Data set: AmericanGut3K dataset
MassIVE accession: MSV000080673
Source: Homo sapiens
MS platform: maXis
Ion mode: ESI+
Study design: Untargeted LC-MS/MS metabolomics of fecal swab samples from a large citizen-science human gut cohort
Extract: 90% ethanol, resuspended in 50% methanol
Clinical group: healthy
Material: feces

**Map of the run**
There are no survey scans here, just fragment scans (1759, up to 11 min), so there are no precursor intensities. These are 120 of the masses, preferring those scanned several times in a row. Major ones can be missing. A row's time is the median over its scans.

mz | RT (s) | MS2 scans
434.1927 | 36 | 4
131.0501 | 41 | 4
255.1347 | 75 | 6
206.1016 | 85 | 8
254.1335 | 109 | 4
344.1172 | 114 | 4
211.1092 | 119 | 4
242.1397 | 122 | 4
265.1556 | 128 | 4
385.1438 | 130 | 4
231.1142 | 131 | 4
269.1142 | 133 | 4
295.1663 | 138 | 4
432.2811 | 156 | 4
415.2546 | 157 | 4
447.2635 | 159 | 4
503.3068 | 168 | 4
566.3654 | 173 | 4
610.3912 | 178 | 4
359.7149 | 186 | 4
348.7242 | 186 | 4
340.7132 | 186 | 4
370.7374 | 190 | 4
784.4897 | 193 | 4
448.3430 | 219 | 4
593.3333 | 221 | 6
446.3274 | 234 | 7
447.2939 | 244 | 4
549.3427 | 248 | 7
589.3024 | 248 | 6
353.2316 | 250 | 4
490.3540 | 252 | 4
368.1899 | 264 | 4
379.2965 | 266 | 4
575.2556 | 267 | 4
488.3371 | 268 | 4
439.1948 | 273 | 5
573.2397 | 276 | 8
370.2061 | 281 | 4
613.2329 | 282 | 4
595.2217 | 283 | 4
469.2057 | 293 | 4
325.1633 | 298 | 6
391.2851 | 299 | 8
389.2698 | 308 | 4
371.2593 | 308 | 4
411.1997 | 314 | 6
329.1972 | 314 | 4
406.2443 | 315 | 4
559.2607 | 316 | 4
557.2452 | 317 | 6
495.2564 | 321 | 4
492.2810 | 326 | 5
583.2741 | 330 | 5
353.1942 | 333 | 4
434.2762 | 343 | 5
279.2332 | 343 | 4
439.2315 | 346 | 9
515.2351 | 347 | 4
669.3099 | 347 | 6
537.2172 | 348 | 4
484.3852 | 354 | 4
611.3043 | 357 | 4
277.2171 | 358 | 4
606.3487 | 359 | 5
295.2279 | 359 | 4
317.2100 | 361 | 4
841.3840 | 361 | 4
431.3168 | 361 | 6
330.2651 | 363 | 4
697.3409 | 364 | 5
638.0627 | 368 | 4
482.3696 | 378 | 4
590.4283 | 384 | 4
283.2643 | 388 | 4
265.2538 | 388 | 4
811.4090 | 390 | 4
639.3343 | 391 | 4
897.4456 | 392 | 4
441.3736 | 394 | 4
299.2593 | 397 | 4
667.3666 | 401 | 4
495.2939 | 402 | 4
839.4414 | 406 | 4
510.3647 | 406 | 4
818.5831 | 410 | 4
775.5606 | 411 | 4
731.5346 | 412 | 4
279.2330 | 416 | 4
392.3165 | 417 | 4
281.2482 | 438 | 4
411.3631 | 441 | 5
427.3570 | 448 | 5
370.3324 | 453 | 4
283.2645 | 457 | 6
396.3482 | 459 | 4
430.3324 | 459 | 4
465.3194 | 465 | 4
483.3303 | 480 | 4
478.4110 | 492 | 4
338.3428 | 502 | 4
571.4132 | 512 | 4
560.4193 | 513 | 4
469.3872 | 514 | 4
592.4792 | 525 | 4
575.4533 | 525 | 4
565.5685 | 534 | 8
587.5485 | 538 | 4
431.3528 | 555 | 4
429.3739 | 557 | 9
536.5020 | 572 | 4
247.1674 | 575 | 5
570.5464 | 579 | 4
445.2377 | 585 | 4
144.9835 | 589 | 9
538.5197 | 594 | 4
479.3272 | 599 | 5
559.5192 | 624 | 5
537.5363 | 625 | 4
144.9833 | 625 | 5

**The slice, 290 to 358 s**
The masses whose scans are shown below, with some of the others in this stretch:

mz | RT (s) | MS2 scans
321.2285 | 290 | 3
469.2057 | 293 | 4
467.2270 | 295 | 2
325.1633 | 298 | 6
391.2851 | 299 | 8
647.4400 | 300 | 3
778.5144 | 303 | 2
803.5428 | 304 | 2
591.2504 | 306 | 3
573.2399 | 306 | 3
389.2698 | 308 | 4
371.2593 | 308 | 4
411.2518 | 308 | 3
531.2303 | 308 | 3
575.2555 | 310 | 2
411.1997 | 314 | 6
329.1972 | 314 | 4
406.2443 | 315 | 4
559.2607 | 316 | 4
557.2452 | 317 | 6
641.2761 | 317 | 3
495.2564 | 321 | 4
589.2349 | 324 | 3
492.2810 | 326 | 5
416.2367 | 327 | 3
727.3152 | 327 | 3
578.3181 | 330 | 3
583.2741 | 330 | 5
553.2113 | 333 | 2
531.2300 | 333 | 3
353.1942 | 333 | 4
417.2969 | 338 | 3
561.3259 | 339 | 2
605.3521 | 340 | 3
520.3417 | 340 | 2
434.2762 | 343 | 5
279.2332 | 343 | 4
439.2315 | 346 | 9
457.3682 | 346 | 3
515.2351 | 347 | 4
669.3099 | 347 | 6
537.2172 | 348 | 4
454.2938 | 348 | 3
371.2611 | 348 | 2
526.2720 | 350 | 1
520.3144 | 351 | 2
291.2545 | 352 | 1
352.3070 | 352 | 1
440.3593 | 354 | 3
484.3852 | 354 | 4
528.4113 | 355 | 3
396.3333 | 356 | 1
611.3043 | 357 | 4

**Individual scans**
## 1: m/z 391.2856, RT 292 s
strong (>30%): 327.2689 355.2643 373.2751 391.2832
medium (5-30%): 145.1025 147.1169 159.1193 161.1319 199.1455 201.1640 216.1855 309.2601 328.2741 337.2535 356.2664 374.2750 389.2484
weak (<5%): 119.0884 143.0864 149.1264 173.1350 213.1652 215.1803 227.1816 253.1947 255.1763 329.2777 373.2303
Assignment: Formula C24H38O4, ion [M+H]+. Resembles 12-Ketolithocholic acid (CC(CCC(=O)O)C1CCC2C3CCC4CC(O)CCC4(C)C3CC(=O)C12C) but not peak for peak; possibly an isomer.
Peak formulas, by exact mass: 391.2832 = precursor; 373.2751 = C24H37O3+ (H2O lost); 355.2643 = C24H35O2+ (2 H2O lost); 337.2535 = C24H33O+ (3 H2O lost); 327.2689 = C23H35O+ (CH2O2 + H2O lost); 309.2601 = C23H33+; 227.1816 = C17H23+ (C7H16O4 lost); 215.1803 = C16H23+ (C8H16O4 lost); 213.1652 = C16H21+ (C8H18O4 lost); 201.1640 = C15H21+ (C9H18O4 lost); 147.1169 = C11H15+; 145.1025 = C11H13+

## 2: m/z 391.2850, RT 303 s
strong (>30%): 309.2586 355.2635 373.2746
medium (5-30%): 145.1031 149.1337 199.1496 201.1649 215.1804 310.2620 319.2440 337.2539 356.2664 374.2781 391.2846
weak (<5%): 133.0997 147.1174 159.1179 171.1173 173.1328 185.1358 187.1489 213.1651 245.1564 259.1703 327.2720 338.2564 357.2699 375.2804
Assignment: C24H38O4, seen as [M+H]+. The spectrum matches 12-Ketolithocholic acid, CC(CCC(=O)O)C1CCC2C3CCC4CC(O)CCC4(C)C3CC(=O)C12C (MSI level 2). No standard was run, so an isomer is possible.
Peak formulas, by exact mass: 391.2846 = precursor; 373.2746 = C24H37O3+ (H2O lost); 355.2635 = C24H35O2+ (2 H2O lost); 337.2539 = C24H33O+ (3 H2O lost); 319.2440 = C24H31+; 309.2586 = C23H33+; 259.1703 = C17H23O2+ (C7H16O2 lost); 215.1804 = C16H23+ (C8H16O4 lost); 213.1651 = C16H21+ (C8H18O4 lost); 201.1649 = C15H21+ (C9H18O4 lost); 199.1496 = C15H19+ (C9H20O4 lost); 149.1337 = C11H17+

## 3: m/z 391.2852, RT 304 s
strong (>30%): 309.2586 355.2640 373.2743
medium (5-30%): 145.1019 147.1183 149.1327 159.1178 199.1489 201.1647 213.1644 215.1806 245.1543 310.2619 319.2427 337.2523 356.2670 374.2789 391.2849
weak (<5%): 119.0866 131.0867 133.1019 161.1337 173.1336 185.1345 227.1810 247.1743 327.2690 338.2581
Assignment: Level 2: 12-Ketolithocholic acid | C24H38O4 | [M+H]+ | CC(CCC(=O)O)C1CCC2C3CCC4CC(O)CCC4(C)C3CC(=O)C12C Regioisomers cannot be ruled out by MS2. Belongs to Steroids and steroid derivatives.
Peak formulas, by exact mass: 391.2849 = precursor; 373.2743 = C24H37O3+ (H2O lost); 355.2640 = C24H35O2+ (2 H2O lost); 327.2690 = C23H35O+ (CH2O2 + H2O lost); 319.2427 = C24H31+; 309.2586 = C23H33+; 245.1543 = C16H21O2+ (C8H18O2 lost); 227.1810 = C17H23+ (C7H16O4 lost); 215.1806 = C16H23+ (C8H16O4 lost); 213.1644 = C16H21+ (C8H18O4 lost); 201.1647 = C15H21+ (C9H18O4 lost); 199.1489 = C15H19+ (C9H20O4 lost); 161.1337 = C12H17+; 149.1327 = C11H17+; 145.1019 = C11H13+

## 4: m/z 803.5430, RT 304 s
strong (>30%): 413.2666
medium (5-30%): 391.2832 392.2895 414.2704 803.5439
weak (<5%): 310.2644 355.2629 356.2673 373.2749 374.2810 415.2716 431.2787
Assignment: The ion is C48H76NaO8+. (p = 1.00). Likely class: Steroids and steroid derivatives.
Peak formulas, by exact mass: 803.5439 = precursor; 413.2666 = C24H38NaO4+; 391.2832 = C22H40NaO4+

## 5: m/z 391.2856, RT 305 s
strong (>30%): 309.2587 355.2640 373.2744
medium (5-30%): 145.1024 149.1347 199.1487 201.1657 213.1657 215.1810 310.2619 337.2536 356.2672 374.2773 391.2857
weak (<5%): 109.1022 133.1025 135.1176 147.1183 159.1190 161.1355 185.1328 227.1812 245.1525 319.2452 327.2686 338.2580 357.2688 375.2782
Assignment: 12-Ketolithocholic acid, C24H38O4, [M+H]+, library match (level 2). SMILES CC(CCC(=O)O)C1CCC2C3CCC4CC(O)CCC4(C)C3CC(=O)C12C. (Lipids and lipid-like molecules / Steroids and steroid derivatives).
Peak formulas, by exact mass: 391.2857 = precursor; 373.2744 = C24H37O3+ (H2O lost); 355.2640 = C24H35O2+ (2 H2O lost); 337.2536 = C24H33O+ (3 H2O lost); 327.2686 = C23H35O+ (CH2O2 + H2O lost); 319.2452 = C24H31+; 309.2587 = C23H33+; 227.1812 = C17H23+ (C7H16O4 lost); 215.1810 = C16H23+ (C8H16O4 lost); 213.1657 = C16H21+ (C8H18O4 lost); 201.1657 = C15H21+ (C9H18O4 lost); 199.1487 = C15H19+ (C9H20O4 lost); 145.1024 = C11H13+

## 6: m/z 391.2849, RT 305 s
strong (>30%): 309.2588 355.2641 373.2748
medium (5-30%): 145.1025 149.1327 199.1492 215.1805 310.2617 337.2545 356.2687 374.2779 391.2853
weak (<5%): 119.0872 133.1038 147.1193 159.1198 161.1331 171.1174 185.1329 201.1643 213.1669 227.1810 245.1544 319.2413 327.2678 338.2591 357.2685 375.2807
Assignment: Neutral formula C24H38O4 ([M+H]+); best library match 12-Ketolithocholic acid, SMILES C12CC(=O)C3(C)C(C(C)CCC(=O)O)CCC3C1CCC1CC(O)CCC12C. Class: Lipids and lipid-like molecules / Steroids and steroid derivatives.
Peak formulas, by exact mass: 391.2853 = precursor; 373.2748 = C24H37O3+ (H2O lost); 355.2641 = C24H35O2+ (2 H2O lost); 337.2545 = C24H33O+ (3 H2O lost); 309.2588 = C23H33+; 245.1544 = C16H21O2+ (C8H18O2 lost); 227.1810 = C17H23+ (C7H16O4 lost); 215.1805 = C16H23+ (C8H16O4 lost); 201.1643 = C15H21+ (C9H18O4 lost); 199.1492 = C15H19+ (C9H20O4 lost); 161.1331 = C12H17+; 149.1327 = C11H17+; 145.1025 = C11H13+

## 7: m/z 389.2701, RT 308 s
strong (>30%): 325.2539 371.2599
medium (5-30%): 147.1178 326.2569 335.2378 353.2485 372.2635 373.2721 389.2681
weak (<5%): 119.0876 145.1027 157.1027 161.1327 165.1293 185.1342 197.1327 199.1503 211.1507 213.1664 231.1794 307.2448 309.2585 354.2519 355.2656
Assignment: The ion is C24H37O4+. (p = 1.00). Likely class: Steroids and steroid derivatives.
Peak formulas, by exact mass: 389.2681 = precursor; 371.2599 = C24H35O3+ (H2O lost); 353.2485 = C24H33O2+ (2 H2O lost); 335.2378 = C24H31O+ (3 H2O lost); 325.2539 = C23H33O+ (CH2O2 + H2O lost); 307.2448 = C23H31+; 199.1503 = C15H19+ (C9H18O4 lost); 147.1178 = C11H15+; 145.1027 = C11H13+

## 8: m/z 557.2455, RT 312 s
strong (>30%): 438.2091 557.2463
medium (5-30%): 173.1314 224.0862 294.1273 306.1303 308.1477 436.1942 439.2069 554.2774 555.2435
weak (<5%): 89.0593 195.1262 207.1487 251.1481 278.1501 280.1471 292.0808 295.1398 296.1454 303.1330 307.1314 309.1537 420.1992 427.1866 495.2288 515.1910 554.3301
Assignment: The ion is C33H34FN2O5+. This ion alone may not settle the call. (p = 0.91).
Peak formulas, by exact mass: 557.2463 = precursor; 495.2288 = C31H31N2O4+ (C2H3FO lost); 439.2069 = C25H28FN2O4+ (C8H6O lost); 427.1866 = C32H24F+; 308.1477 = C20H19FNO+; 280.1471 = C19H20O2+•; 224.0862 = C12H13FO3+•; 195.1262 = C11H17NO2+•

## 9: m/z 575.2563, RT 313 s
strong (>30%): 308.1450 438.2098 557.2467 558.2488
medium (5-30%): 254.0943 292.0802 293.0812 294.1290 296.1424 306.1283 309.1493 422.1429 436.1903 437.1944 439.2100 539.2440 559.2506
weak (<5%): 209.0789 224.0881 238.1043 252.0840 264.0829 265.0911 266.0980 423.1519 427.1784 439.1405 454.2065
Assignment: Ion C33H36FN2O6+, likely [M+H]+ of C33H35FN2O6; structure open. (p = 0.92).
Chance of each structure for C33H35FN2O6 [M+H]+: CC(C)C1(C(=O)Nc2ccccc2)C(=O)N(CCC(O)CC(O)CC(=O)O)C(c2ccc(F)cc2)=C1c1ccccc1 (48%); other (52%)
Peak formulas, by exact mass: 557.2467 = C33H34FN2O5+ (H2O lost); 454.2065 = C26H29FNO5+ (C7H7NO lost); 439.2100 = C30H28FO2+ (C3H8N2O4 lost); 436.1903 = C26H28O6+•; 422.1429 = C24H21FNO5+ (C9H15NO lost); 294.1290 = C22H16N+; 292.0802 = C18H11FNO2+; 238.1043 = C16H13FN+; 224.0881 = C15H11FN+

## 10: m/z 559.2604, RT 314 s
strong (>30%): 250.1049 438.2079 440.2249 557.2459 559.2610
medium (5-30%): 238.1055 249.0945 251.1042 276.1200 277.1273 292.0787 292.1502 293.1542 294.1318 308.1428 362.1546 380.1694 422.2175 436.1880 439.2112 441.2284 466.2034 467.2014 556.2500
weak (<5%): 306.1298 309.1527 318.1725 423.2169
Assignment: Ion C33H36FN2O5+, likely [M+H]+ of C33H35FN2O5; structure open. (p = 0.87). Likely class: Pyrroles.
Peak formulas, by exact mass: 559.2610 = precursor; 422.2175 = C29H27FN2+•; 380.1694 = C23H23FNO3+ (C10H13NO2 lost); 294.1318 = C19H17FNO+; 292.1502 = C20H19FN+; 276.1200 = C19H15FN+; 250.1049 = C17H13FN+; 249.0945 = C14H14FO3+

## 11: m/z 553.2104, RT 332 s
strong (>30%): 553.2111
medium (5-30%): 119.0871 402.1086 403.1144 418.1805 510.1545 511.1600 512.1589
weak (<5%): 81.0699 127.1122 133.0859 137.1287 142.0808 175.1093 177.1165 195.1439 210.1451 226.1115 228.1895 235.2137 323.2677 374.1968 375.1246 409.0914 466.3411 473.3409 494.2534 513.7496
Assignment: Fragments with one fitting formula: 119.0871 C9H11+, 81.0699 C6H9+. No confident formula. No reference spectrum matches.

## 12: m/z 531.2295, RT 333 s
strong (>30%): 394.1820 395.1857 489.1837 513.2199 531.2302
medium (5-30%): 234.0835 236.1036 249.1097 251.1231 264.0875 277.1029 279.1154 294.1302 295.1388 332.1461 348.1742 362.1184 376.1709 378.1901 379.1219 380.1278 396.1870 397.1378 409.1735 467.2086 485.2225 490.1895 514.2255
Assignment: Losses from the precursor: H2O to 513.2199, C3H6 to 489.1837. Formula candidates: C26H35N4O6S+ 0.09. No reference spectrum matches.

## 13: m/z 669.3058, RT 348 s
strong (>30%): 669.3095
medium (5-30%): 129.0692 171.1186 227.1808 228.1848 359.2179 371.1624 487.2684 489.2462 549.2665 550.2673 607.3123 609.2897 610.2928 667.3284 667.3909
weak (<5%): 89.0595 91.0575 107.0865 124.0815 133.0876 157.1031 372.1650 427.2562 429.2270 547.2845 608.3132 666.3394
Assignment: Tentative composition C39H42N4NaO5+. This ion alone may not settle the call. (p = 0.62).
Peak formulas, by exact mass: 669.3095 = precursor; 489.2462 = C34H33O3+ (C5H9N4NaO2 lost); 429.2270 = C24H30N4NaO2+; 227.1808 = C17H23+; 171.1186 = C13H15+; 157.1031 = C12H13+; 107.0865 = C8H11+

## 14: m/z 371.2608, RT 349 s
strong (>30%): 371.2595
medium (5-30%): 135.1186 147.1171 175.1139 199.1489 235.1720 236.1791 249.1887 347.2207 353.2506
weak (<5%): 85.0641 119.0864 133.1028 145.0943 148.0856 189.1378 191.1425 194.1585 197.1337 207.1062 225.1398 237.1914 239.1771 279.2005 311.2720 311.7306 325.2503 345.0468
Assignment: The ion is C24H35O3+. A better scan would help confirm this.

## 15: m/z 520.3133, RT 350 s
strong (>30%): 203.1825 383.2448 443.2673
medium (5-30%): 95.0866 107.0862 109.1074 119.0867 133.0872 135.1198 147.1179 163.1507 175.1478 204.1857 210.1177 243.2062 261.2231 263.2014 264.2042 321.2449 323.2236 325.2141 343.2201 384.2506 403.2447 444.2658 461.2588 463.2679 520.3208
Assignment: The ion is C25H46NO10+. A better scan would help confirm this. (p = 0.92).
Peak formulas, by exact mass: 520.3208 = precursor; 443.2673 = C23H39O8+ (C2H7NO2 lost); 383.2448 = C21H35O6+ (C4H11NO4 lost); 323.2236 = C19H31O4+ (C6H15NO6 lost); 321.2449 = C20H33O3+ (C5H13NO7 lost); 263.2014 = C17H27O2+; 261.2231 = C18H29O+; 147.1179 = C11H15+; 133.0872 = C6H13O3+; 119.0867 = C9H11+; 107.0862 = C8H11+; 95.0866 = C7H11+

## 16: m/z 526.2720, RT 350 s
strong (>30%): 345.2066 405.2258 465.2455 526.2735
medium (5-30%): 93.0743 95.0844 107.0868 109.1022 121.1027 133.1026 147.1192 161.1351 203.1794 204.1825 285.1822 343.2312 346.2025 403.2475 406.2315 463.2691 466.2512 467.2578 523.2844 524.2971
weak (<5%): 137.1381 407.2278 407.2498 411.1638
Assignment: Fragments with one fitting formula: 133.1026 C10H13+, 121.1027 C9H13+, 109.1022 C8H13+, 107.0868 C8H11+. No confident formula. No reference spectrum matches.

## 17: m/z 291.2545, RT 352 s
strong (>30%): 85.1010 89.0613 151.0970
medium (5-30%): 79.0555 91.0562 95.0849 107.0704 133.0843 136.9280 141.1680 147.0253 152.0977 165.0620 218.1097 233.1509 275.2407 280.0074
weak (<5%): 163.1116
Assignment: Ion C16H35O4+, likely [M+H]+ of C16H34O4; structure open. A better scan would help confirm this. (p = 0.92).
Chance of each structure for C16H34O4 [M+H]+: 2-[2-(2-decoxyethoxy)ethoxy]ethanol, CCCCCCCCCCOCCOCCOCCO (18%); other (82%)
Peak formulas, by exact mass: 151.0970 = C6H15O4+ (C10H20 lost); 107.0704 = C4H11O3+ (C12H24O lost); 85.1010 = C6H13+; 79.0555 = C6H7+

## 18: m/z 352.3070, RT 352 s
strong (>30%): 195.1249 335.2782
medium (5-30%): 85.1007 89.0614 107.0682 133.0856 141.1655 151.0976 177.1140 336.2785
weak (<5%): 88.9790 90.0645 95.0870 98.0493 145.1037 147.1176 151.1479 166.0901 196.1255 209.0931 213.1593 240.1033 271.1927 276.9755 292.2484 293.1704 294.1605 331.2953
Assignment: Tentative composition C18H42NO5+. A better scan would help confirm this.

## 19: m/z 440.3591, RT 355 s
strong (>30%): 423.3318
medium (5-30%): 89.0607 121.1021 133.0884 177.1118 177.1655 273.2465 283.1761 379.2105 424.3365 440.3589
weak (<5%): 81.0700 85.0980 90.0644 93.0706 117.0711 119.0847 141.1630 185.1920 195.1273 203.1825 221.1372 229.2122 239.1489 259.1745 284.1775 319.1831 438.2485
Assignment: Tentative composition C22H50NO7+. A better scan would help confirm this.

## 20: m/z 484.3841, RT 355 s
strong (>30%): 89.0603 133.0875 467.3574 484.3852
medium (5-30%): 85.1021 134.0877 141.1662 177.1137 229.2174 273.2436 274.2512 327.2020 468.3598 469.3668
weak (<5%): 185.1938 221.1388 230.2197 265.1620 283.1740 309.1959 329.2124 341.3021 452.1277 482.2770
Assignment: Ion C24H54NO8+, likely [M+NH4]+ of C24H50O8; structure open. A better scan would help confirm this. (p = 0.70).
Chance of each structure for C24H50O8 [M+NH4]+: CCCCCCCCCCOCCOCCOCCOCCOCCOCCOCCO (24%); CCCCCCCCCCC(O)COCCOCCOCCOCCOCCOCCO (4%); CCCCCC(CCCC)OCCOCCOCCOCCOCCOCCOCCO (3%); other (69%)
Peak formulas, by exact mass: 484.3852 = precursor; 327.2020 = C14H31O8+ (C10H23N lost); 229.2174 = C14H29O2+; 177.1137 = C8H17O4+; 133.0875 = C6H13O3+; 89.0603 = C4H9O2+; 85.1021 = C6H13+

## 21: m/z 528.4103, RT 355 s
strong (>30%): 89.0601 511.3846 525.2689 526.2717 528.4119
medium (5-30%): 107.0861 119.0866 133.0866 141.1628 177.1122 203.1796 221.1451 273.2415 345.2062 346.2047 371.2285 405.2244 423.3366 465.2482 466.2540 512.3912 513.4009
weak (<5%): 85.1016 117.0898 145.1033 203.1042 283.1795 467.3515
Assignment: Ion C26H58NO9+, likely [M+NH4]+ of C26H54O9; structure open.

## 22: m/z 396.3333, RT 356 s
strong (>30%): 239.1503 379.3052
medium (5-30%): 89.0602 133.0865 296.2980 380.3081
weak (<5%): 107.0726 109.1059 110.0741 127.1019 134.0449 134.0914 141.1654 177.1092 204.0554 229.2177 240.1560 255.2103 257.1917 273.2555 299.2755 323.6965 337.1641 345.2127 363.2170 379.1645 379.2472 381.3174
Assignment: The ion is C20H46NO6+. A better scan would help confirm this.

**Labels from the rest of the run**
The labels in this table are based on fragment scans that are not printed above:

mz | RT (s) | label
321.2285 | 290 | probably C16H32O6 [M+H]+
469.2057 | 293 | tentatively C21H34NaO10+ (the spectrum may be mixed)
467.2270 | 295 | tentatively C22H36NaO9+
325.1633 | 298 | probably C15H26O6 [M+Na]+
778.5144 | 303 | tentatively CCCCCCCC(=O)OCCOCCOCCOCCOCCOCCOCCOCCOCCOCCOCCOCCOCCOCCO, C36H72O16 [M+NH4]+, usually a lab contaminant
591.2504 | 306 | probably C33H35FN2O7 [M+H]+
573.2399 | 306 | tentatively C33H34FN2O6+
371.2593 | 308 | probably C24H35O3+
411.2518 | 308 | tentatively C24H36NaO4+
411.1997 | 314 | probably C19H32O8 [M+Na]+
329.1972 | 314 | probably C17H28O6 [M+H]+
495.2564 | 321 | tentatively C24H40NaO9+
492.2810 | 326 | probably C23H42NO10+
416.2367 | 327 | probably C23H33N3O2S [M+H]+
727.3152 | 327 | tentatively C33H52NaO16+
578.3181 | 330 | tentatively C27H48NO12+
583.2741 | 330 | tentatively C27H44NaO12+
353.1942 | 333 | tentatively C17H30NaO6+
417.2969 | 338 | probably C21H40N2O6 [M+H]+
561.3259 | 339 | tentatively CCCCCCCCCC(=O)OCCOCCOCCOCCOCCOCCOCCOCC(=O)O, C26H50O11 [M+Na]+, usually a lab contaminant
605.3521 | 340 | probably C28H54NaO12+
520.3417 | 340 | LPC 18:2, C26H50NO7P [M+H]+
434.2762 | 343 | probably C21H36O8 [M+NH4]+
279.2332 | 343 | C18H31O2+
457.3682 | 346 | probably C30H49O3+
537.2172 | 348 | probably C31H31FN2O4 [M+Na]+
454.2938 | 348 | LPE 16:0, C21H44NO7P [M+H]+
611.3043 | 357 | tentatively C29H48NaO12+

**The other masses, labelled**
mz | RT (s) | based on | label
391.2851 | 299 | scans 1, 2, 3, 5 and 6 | putatively 12-Ketolithocholic acid, C24H38O4 [M+H]+
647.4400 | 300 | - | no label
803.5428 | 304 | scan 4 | C48H76NaO8+
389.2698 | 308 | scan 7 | C24H37O4+
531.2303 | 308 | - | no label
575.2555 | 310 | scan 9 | probably C33H35FN2O6 [M+H]+
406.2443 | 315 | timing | probably [M+NH4]+ of the molecule that gives 411.1997 (C19H32O8)
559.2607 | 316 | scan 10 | probably C33H35FN2O5 [M+H]+
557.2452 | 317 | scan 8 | probably C33H34FN2O5+
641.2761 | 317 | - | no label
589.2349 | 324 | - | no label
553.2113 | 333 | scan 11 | no label
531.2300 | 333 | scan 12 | no label
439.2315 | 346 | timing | probably [M+Na]+ of the molecule that gives 434.2762 (C21H36O8)
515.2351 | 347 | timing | probably [M+H]+ of the molecule that gives 537.2172 (C31H31FN2O4)
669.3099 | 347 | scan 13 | tentatively C39H42N4NaO5+
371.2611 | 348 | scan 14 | probably C24H35O3+
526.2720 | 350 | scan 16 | no label
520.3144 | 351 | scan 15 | probably C25H46NO10+
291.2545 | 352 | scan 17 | probably C16H34O4 [M+H]+
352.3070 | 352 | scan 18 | tentatively C18H42NO5+, in a PEG-type series, so probably a contaminant
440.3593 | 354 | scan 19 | tentatively C22H50NO7+, in a PEG-type series, so probably a contaminant
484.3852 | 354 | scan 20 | probably C24H50O8 [M+NH4]+, in a PEG-type series, so probably a contaminant
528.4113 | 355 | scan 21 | probably C26H54O9 [M+NH4]+, in a PEG-type series, so probably a contaminant
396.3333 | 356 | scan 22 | probably C20H46NO6+, in a PEG-type series, so probably a contaminant

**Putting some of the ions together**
- At 314 s, 2 masses probably come from one molecule, C19H32O8: 411.1997 [M+Na]+ and 406.2443 [M+NH4]+.
- At 343 s, 2 masses probably come from one molecule, C21H36O8: 434.2762 [M+NH4]+ and 439.2315 [M+Na]+.
- At 348 s, 2 masses probably come from one molecule, C31H31FN2O4: 537.2172 [M+Na]+ and 515.2351 [M+H]+.